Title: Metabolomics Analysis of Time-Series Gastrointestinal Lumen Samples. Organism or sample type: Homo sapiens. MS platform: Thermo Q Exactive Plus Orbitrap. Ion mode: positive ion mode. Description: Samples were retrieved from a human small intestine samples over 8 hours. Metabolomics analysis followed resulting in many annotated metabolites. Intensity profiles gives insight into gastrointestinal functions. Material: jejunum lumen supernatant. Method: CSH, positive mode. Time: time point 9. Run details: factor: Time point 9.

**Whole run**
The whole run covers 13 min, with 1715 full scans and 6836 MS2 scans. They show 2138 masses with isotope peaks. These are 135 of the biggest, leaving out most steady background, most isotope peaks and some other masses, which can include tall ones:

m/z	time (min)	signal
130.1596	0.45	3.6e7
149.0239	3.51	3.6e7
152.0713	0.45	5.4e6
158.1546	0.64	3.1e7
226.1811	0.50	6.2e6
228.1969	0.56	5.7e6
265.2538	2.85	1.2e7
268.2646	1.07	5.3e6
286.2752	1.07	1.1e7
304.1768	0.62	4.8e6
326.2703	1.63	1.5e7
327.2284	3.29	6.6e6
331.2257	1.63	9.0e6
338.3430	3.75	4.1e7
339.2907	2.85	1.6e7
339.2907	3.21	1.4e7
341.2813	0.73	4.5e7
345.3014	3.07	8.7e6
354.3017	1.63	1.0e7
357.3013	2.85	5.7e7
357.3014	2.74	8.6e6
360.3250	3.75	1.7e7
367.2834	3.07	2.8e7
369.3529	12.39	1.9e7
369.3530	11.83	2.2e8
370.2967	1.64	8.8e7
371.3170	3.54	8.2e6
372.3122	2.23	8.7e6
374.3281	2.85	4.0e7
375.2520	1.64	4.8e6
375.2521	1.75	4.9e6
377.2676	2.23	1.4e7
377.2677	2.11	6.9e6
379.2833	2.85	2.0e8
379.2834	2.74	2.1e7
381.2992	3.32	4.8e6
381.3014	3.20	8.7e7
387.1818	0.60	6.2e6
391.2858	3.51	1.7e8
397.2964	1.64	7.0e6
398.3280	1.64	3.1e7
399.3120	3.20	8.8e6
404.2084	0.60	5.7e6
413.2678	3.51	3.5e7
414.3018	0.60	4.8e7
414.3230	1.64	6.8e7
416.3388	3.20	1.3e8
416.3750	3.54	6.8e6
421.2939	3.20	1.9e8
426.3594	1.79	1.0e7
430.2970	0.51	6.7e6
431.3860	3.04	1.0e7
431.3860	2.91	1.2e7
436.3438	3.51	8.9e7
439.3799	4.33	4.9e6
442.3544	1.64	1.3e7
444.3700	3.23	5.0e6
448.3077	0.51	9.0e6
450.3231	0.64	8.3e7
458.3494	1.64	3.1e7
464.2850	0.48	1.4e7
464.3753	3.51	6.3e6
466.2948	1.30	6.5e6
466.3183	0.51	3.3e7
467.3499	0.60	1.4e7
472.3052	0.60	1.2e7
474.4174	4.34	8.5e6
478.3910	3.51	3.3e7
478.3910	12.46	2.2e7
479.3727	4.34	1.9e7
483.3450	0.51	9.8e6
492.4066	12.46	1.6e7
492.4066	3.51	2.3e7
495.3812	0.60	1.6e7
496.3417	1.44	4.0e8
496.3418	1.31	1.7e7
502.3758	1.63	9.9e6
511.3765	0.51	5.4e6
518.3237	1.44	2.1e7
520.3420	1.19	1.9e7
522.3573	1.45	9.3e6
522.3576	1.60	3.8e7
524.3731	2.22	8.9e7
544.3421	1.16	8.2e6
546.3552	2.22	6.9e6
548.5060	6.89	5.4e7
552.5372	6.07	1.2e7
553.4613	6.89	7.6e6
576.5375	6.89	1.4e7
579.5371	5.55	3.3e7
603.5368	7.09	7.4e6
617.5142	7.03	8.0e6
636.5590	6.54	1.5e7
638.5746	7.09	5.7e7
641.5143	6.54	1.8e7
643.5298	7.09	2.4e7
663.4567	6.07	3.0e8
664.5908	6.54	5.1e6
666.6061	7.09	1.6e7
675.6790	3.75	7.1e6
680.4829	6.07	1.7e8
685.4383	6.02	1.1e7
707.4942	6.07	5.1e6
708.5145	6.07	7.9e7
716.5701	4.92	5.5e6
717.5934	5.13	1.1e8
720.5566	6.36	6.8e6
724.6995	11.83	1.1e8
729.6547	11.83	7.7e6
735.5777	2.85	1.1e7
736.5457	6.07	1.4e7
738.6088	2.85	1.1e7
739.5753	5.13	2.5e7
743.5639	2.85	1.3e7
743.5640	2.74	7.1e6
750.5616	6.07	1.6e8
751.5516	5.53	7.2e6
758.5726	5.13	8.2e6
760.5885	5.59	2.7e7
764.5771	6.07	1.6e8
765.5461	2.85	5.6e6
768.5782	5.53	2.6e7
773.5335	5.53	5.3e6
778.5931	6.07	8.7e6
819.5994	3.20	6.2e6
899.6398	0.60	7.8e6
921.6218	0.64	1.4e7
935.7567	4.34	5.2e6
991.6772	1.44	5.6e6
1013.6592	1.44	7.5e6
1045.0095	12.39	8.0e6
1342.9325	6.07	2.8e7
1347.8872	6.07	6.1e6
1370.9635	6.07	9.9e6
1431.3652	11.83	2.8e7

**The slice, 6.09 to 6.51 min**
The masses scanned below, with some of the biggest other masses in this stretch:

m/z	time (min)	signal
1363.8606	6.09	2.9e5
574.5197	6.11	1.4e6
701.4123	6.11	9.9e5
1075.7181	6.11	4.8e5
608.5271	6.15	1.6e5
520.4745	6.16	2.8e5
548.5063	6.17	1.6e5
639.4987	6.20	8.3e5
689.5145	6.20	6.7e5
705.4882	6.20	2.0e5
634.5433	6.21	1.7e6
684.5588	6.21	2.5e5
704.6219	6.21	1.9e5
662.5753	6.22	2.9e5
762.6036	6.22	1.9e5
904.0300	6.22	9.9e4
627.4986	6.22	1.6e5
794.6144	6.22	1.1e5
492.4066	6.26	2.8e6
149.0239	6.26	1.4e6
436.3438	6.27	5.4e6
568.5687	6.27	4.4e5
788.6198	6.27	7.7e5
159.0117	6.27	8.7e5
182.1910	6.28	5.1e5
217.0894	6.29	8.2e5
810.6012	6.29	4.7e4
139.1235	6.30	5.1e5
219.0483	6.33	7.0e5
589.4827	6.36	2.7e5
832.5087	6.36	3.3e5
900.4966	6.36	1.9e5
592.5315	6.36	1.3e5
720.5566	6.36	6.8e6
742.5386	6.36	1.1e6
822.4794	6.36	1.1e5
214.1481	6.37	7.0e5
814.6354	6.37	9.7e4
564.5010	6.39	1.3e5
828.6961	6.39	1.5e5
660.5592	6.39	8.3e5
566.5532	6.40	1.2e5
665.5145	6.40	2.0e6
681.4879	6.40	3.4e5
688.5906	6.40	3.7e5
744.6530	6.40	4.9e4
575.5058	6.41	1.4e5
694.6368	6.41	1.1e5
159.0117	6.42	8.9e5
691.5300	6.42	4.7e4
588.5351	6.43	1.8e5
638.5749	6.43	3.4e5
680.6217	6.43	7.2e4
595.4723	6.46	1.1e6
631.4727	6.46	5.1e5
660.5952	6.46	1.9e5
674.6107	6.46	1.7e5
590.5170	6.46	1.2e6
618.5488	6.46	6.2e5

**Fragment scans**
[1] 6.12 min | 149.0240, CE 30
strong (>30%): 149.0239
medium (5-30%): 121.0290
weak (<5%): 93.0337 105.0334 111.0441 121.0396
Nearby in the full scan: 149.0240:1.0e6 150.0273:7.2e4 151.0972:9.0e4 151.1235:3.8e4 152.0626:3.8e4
The ion is C8H5O3+. Possibly formed in the source.
Peak assignments:
  93.0337 = C6H5O+ loss of C2O2
  105.0334 = C7H5O+ loss of CO2
  121.0290 = C7H5O2+ loss of CO
  149.0239 = precursor

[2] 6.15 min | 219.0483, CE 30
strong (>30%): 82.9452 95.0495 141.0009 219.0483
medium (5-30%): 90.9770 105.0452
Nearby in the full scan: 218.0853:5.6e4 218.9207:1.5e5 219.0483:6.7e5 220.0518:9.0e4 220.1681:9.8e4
[M+H]+ of C12H10O2S: Diphenylsulfone, O=S(=O)(c1ccccc1)c1ccccc1. Likely class: Benzene and substituted derivatives.
Ranked candidates for C12H10O2S [M+H]+:
  Diphenylsulfone, O=S(=O)(c1ccccc1)c1ccccc1, p=91%
  other, p=9%
Peak assignments:
  95.0495 = C6H7O+
  141.0009 = C6H5O2S+ (*S(=O)(=O)c1ccccc1)
  219.0483 = precursor

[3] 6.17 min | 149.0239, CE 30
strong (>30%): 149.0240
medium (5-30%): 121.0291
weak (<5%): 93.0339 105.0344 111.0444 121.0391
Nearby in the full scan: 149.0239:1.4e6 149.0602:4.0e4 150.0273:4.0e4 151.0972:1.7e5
The ion is C8H5O3+. Possibly formed in the source.
Peak assignments:
  93.0339 = C6H5O+ loss of C2O2
  105.0344 = C7H5O+ loss of CO2
  121.0291 = C7H5O2+ loss of CO
  149.0240 = precursor

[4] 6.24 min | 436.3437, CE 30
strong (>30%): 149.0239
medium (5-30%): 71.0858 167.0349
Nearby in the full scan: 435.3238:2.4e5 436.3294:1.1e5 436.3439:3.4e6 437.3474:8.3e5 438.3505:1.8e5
C26H46NO4+; most likely C26H42O4 as [M+NH4]+. No structure assigned. Likely class: Benzene and substituted derivatives.
Ranked candidates for C26H42O4 [M+NH4]+:
  Dinonyl phthalate, CCCCCCCCCOC(=O)c1ccccc1C(=O)OCCCCCCCCC, p=11%
  Octyl decyl phthalate, CCCCCCCCCCOC(=O)c1ccccc1C(=O)OCCCCCCCC, p=5%
  1-O-heptyl 2-O-undecyl benzene-1,2-dicarboxylate, CCCCCCCCCCCOC(=O)c1ccccc1C(=O)OCCCCCCC, p=4%
  bis(2-ethylheptyl) benzene-1,2-dicarboxylate, CCCCCC(CC)COC(=O)c1ccccc1C(=O)OCC(CC)CCCCC, p=3%
  other, p=77%
Peak assignments:
  71.0858 = C5H11+
  149.0239 = C8H5O3+
  167.0349 = C8H7O4+

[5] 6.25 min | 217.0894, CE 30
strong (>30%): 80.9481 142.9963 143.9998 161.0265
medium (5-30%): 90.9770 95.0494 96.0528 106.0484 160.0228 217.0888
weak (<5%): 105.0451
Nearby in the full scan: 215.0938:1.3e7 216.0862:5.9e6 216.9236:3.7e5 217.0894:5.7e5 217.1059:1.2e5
Precursor loses C4H8 to 161.0265. Small ions: 95.0494 C6H7O+. No formula scored well. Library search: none.

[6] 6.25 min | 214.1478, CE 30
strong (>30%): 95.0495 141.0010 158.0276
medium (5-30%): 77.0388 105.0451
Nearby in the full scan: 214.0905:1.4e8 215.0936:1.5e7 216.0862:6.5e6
No formula scored well. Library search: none. The spectrum may be mixed.

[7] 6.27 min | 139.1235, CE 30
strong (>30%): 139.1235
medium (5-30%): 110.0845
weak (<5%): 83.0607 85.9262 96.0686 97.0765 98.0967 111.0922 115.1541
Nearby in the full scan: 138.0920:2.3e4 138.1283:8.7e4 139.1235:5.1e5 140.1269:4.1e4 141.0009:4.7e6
The ion is C8H15N2+.
Peak assignments:
  83.0607 = C4H7N2+ loss of C4H8
  97.0765 = C5H9N2+ loss of C3H6
  98.0967 = C6H12N+ loss of C2H3N
  111.0922 = C6H11N2+ loss of C2H4
  139.1235 = precursor

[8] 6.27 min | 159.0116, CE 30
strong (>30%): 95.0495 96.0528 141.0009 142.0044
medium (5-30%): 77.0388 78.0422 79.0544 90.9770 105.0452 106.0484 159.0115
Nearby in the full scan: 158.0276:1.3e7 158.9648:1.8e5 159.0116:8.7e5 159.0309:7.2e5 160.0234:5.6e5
The ion is C6H7O3S+. Some main peaks are unassigned, so the spectrum may be mixed. The spectrum may be mixed.

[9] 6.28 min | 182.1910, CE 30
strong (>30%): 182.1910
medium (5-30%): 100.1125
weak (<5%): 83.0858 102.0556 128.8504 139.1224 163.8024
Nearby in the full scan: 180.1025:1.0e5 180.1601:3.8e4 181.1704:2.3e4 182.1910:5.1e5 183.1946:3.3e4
The ion is C12H24N+.
Peak assignments:
  83.0858 = C6H11+ loss of C6H13N
  100.1125 = C6H14N+ loss of C6H10
  182.1910 = precursor

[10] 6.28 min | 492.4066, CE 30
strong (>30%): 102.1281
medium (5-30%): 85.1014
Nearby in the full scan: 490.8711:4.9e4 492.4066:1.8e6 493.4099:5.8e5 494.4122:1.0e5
Tentative composition C30H54NO4+.
Peak assignments:
  85.1014 = C6H13+

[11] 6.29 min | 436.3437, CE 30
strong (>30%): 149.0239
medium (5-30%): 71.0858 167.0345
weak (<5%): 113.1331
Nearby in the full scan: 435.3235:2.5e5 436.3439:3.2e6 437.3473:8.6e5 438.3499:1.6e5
C26H46NO4+; most likely C26H42O4 as [M+NH4]+. No structure assigned.
Ranked candidates for C26H42O4 [M+NH4]+:
  Dinonyl phthalate, CCCCCCCCCOC(=O)c1ccccc1C(=O)OCCCCCCCCC, p=11%
  Octyl decyl phthalate, CCCCCCCCCCOC(=O)c1ccccc1C(=O)OCCCCCCCC, p=5%
  1-O-heptyl 2-O-undecyl benzene-1,2-dicarboxylate, CCCCCCCCCCCOC(=O)c1ccccc1C(=O)OCCCCCCC, p=4%
  bis(2-ethylheptyl) benzene-1,2-dicarboxylate, CCCCCC(CC)COC(=O)c1ccccc1C(=O)OCC(CC)CCCCC, p=3%
  other, p=77%
Peak assignments:
  71.0858 = C5H11+
  113.1331 = C8H17+
  149.0239 = C8H5O3+
  167.0345 = C8H7O4+

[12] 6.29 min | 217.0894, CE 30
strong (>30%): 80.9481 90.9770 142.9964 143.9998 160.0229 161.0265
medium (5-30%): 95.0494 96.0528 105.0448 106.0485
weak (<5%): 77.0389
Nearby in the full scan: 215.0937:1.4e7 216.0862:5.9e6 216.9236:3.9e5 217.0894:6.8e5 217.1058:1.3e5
Precursor loses C4H8 to 161.0265. Small ions: 95.0494 C6H7O+. No formula scored well. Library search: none.

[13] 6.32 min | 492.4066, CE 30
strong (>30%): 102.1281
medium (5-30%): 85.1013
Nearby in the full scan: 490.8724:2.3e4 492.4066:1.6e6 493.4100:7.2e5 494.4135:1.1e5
Tentative composition C30H54NO4+.
Peak assignments:
  85.1013 = C6H13+

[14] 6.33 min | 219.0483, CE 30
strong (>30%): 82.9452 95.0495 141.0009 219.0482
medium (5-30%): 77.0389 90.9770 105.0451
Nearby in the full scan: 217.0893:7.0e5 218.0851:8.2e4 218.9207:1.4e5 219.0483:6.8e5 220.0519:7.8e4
Likely Diphenylsulfone, O=S(=O)(c1ccccc1)c1ccccc1 (C12H10O2S, [M+H]+).
Ranked candidates for C12H10O2S [M+H]+:
  Diphenylsulfone, O=S(=O)(c1ccccc1)c1ccccc1, p=87%
  other, p=13%
Peak assignments:
  77.0389 = C6H5+ phenyl
  95.0495 = C6H7O+
  141.0009 = C6H5O2S+ (*S(=O)(=O)c1ccccc1)
  219.0482 = precursor

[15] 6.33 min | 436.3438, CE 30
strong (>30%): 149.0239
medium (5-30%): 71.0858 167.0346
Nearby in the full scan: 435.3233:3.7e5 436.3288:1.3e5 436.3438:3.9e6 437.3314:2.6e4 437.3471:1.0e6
C26H46NO4+; most likely C26H42O4 as [M+NH4]+. No structure assigned. Likely class: Benzene and substituted derivatives.
Ranked candidates for C26H42O4 [M+NH4]+:
  Dinonyl phthalate, CCCCCCCCCOC(=O)c1ccccc1C(=O)OCCCCCCCCC, p=11%
  Octyl decyl phthalate, CCCCCCCCCCOC(=O)c1ccccc1C(=O)OCCCCCCCC, p=5%
  1-O-heptyl 2-O-undecyl benzene-1,2-dicarboxylate, CCCCCCCCCCCOC(=O)c1ccccc1C(=O)OCCCCCCC, p=4%
  bis(2-ethylheptyl) benzene-1,2-dicarboxylate, CCCCCC(CC)COC(=O)c1ccccc1C(=O)OCC(CC)CCCCC, p=3%
  other, p=77%
Peak assignments:
  71.0858 = C5H11+
  149.0239 = C8H5O3+
  167.0346 = C8H7O4+

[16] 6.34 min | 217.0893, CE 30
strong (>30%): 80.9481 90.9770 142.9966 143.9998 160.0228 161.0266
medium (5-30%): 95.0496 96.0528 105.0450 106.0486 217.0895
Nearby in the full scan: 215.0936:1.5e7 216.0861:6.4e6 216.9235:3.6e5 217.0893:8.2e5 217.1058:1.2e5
Precursor loses C4H8 to 161.0266. Small ions: 95.0496 C6H7O+. No formula scored well. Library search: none.

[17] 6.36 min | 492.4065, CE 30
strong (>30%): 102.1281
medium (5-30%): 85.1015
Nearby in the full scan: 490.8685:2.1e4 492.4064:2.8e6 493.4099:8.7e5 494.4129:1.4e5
Tentative composition C30H54NO4+.
Peak assignments:
  85.1015 = C6H13+

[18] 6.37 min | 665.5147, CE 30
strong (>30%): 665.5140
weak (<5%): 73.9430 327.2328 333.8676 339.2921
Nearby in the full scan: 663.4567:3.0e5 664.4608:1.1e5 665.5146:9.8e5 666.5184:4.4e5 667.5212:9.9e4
The ion is C41H70NaO5+. This ion alone may not settle the call.

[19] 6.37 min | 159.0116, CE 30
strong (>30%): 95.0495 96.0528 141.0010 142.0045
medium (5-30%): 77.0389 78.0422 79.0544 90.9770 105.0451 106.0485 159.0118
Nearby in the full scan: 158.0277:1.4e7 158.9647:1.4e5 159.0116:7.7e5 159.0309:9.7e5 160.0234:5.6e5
The ion is C6H7O3S+. Some main peaks are unassigned, so the spectrum may be mixed. The spectrum may be mixed.

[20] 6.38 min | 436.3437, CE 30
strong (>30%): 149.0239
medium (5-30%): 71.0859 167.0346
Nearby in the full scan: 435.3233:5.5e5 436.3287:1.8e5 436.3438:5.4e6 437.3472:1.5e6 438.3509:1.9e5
C26H46NO4+; most likely C26H42O4 as [M+NH4]+. No structure assigned. Likely class: Benzene and substituted derivatives.
Ranked candidates for C26H42O4 [M+NH4]+:
  Dinonyl phthalate, CCCCCCCCCOC(=O)c1ccccc1C(=O)OCCCCCCCCC, p=11%
  Octyl decyl phthalate, CCCCCCCCCCOC(=O)c1ccccc1C(=O)OCCCCCCCC, p=5%
  1-O-heptyl 2-O-undecyl benzene-1,2-dicarboxylate, CCCCCCCCCCCOC(=O)c1ccccc1C(=O)OCCCCCCC, p=4%
  bis(2-ethylheptyl) benzene-1,2-dicarboxylate, CCCCCC(CC)COC(=O)c1ccccc1C(=O)OCC(CC)CCCCC, p=3%
  other, p=77%
Peak assignments:
  71.0859 = C5H11+
  149.0239 = C8H5O3+
  167.0346 = C8H7O4+

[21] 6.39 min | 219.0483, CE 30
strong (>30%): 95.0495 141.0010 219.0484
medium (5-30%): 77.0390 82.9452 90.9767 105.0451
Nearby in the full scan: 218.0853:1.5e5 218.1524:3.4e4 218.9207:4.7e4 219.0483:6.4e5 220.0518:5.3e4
Likely Diphenylsulfone, O=S(=O)(c1ccccc1)c1ccccc1 (C12H10O2S, [M+H]+). Likely class: Benzene and substituted derivatives.
Ranked candidates for C12H10O2S [M+H]+:
  Diphenylsulfone, O=S(=O)(c1ccccc1)c1ccccc1, p=88%
  other, p=12%
Peak assignments:
  77.0390 = C6H5+ phenyl
  95.0495 = C6H7O+
  141.0010 = C6H5O2S+ (*S(=O)(=O)c1ccccc1)
  219.0484 = precursor

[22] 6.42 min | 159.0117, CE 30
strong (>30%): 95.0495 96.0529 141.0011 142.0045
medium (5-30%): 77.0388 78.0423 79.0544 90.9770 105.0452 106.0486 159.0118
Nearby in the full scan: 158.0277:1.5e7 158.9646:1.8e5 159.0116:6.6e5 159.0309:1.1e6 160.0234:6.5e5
The ion is C6H7O3S+. Some main peaks are unassigned, so the spectrum may be mixed. The spectrum may be mixed.

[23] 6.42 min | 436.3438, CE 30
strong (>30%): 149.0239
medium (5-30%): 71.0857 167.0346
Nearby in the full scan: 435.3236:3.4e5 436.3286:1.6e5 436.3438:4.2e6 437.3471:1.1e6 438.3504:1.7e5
C26H46NO4+; most likely C26H42O4 as [M+NH4]+. No structure assigned. Likely class: Benzene and substituted derivatives.
Ranked candidates for C26H42O4 [M+NH4]+:
  Dinonyl phthalate, CCCCCCCCCOC(=O)c1ccccc1C(=O)OCCCCCCCCC, p=11%
  Octyl decyl phthalate, CCCCCCCCCCOC(=O)c1ccccc1C(=O)OCCCCCCCC, p=5%
  1-O-heptyl 2-O-undecyl benzene-1,2-dicarboxylate, CCCCCCCCCCCOC(=O)c1ccccc1C(=O)OCCCCCCC, p=4%
  bis(2-ethylheptyl) benzene-1,2-dicarboxylate, CCCCCC(CC)COC(=O)c1ccccc1C(=O)OCC(CC)CCCCC, p=3%
  other, p=77%
Peak assignments:
  71.0857 = C5H11+
  149.0239 = C8H5O3+
  167.0346 = C8H7O4+

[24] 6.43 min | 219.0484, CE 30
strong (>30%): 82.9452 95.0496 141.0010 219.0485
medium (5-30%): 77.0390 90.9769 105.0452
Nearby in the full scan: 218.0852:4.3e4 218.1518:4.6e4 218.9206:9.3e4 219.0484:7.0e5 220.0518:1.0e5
Likely Diphenylsulfone, O=S(=O)(c1ccccc1)c1ccccc1 (C12H10O2S, [M+H]+). A better scan would help confirm this.
Ranked candidates for C12H10O2S [M+H]+:
  Diphenylsulfone, O=S(=O)(c1ccccc1)c1ccccc1, p=85%
  other, p=15%
Peak assignments:
  77.0390 = C6H5+ phenyl
  95.0496 = C6H7O+
  141.0010 = C6H5O2S+ (*S(=O)(=O)c1ccccc1)
  219.0485 = precursor

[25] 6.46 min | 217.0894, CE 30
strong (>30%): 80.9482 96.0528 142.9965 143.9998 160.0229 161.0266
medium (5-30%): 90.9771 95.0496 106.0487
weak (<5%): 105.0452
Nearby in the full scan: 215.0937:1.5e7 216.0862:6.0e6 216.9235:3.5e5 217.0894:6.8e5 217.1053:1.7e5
Precursor loses C4H8 to 161.0266. Small ions: 95.0496 C6H7O+. No formula scored well. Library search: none.

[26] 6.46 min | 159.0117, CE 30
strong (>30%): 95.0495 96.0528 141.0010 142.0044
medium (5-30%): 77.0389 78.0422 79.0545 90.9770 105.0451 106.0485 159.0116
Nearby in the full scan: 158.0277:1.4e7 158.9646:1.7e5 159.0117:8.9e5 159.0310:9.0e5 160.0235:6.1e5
The ion is C6H7O3S+. Some main peaks are unassigned, so the spectrum may be mixed. The spectrum may be mixed.

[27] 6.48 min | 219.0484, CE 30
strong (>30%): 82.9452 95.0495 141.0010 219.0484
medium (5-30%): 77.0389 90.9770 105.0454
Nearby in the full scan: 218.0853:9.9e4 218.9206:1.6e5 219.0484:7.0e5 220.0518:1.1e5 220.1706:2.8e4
Likely Diphenylsulfone, O=S(=O)(c1ccccc1)c1ccccc1 (C12H10O2S, [M+H]+). Likely class: Benzene and substituted derivatives.
Ranked candidates for C12H10O2S [M+H]+:
  Diphenylsulfone, O=S(=O)(c1ccccc1)c1ccccc1, p=86%
  other, p=14%
Peak assignments:
  77.0389 = C6H5+ phenyl
  95.0495 = C6H7O+
  141.0010 = C6H5O2S+ (*S(=O)(=O)c1ccccc1)
  219.0484 = precursor

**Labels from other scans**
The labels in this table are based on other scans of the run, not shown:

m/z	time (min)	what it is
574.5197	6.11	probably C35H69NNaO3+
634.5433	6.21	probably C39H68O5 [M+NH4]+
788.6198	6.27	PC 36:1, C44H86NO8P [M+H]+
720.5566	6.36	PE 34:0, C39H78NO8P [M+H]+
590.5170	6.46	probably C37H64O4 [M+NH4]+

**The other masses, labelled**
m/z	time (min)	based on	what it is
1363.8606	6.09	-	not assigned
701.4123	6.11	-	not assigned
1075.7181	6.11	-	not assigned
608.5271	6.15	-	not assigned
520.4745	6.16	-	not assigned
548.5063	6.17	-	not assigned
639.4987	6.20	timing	probably [M+Na]+ of the molecule that gives 634.5433 (C39H68O5)
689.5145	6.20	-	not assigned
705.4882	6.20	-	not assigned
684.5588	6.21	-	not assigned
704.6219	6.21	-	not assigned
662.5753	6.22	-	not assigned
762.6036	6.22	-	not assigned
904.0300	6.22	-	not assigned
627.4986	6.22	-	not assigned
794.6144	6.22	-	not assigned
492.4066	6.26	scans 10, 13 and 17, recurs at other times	tentatively C30H54NO4+ (perhaps background, or a peak's tail)
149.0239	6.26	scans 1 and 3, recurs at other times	C8H5O3+ (perhaps background, or a peak's tail)
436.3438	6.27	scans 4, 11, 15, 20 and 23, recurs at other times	probably C26H42O4 [M+NH4]+ (perhaps background, or a peak's tail)
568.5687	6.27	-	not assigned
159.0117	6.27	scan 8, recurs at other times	probably C6H7O3S+ (the spectrum may be mixed) (perhaps background, or a peak's tail)
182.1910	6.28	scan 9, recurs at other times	C12H24N+ (perhaps background, or a peak's tail)
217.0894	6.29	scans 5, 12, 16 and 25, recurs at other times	not assigned (perhaps background, or a peak's tail)
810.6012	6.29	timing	probably [M+Na]+ of the molecule that gives 788.6198 (PC 36:1)
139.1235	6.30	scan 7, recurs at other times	C8H15N2+ (perhaps background, or a peak's tail)
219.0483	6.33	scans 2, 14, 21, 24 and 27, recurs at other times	Diphenylsulfone, C12H10O2S [M+H]+, usually a lab contaminant (perhaps background, or a peak's tail)
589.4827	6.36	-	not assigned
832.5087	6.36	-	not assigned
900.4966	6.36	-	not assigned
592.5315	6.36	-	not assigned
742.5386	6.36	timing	probably [M+Na]+ of the molecule that gives 720.5566 (PE 34:0)
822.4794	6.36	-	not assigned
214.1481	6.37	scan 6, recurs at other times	not assigned (perhaps background, or a peak's tail)
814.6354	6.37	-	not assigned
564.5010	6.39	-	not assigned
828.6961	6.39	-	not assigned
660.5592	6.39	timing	probably [M+NH4]+ of the molecule that gives 665.5145 (C41H70O5)
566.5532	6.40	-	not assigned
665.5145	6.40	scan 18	probably C41H70NaO5+, which with 660.5592 and 681.4879 fits [M+Na]+ of C41H70O5
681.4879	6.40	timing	probably [M+K]+ of the molecule that gives 665.5145 (C41H70O5)
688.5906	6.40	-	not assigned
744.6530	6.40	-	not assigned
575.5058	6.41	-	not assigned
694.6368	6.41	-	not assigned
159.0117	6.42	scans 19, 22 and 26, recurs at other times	probably C6H7O3S+ (the spectrum may be mixed) (perhaps background, or a peak's tail)
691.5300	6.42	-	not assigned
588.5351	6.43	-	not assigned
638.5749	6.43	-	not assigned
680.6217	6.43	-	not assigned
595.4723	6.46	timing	probably [M+Na]+ of the molecule that gives 590.5170 (C37H64O4)
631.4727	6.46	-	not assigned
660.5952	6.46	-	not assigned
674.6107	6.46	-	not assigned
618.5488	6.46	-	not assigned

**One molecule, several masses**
- At 6.21 min, 2 masses probably come from one molecule, C39H68O5: 634.5433 [M+NH4]+ and 639.4987 [M+Na]+.
- At 6.27 min, 2 masses probably come from one molecule, PC 36:1 (C44H86NO8P): 788.6198 [M+H]+ and 810.6012 [M+Na]+.
- At 6.36 min, 2 masses probably come from one molecule, PE 34:0 (C39H78NO8P): 720.5566 [M+H]+ and 742.5386 [M+Na]+.
- At 6.40 min, 3 masses probably come from one molecule, C41H70O5: 665.5145 [M+Na]+, 660.5592 [M+NH4]+ and 681.4879 [M+K]+.
- At 6.46 min, 2 masses probably come from one molecule, C37H64O4: 590.5170 [M+NH4]+ and 595.4723 [M+Na]+.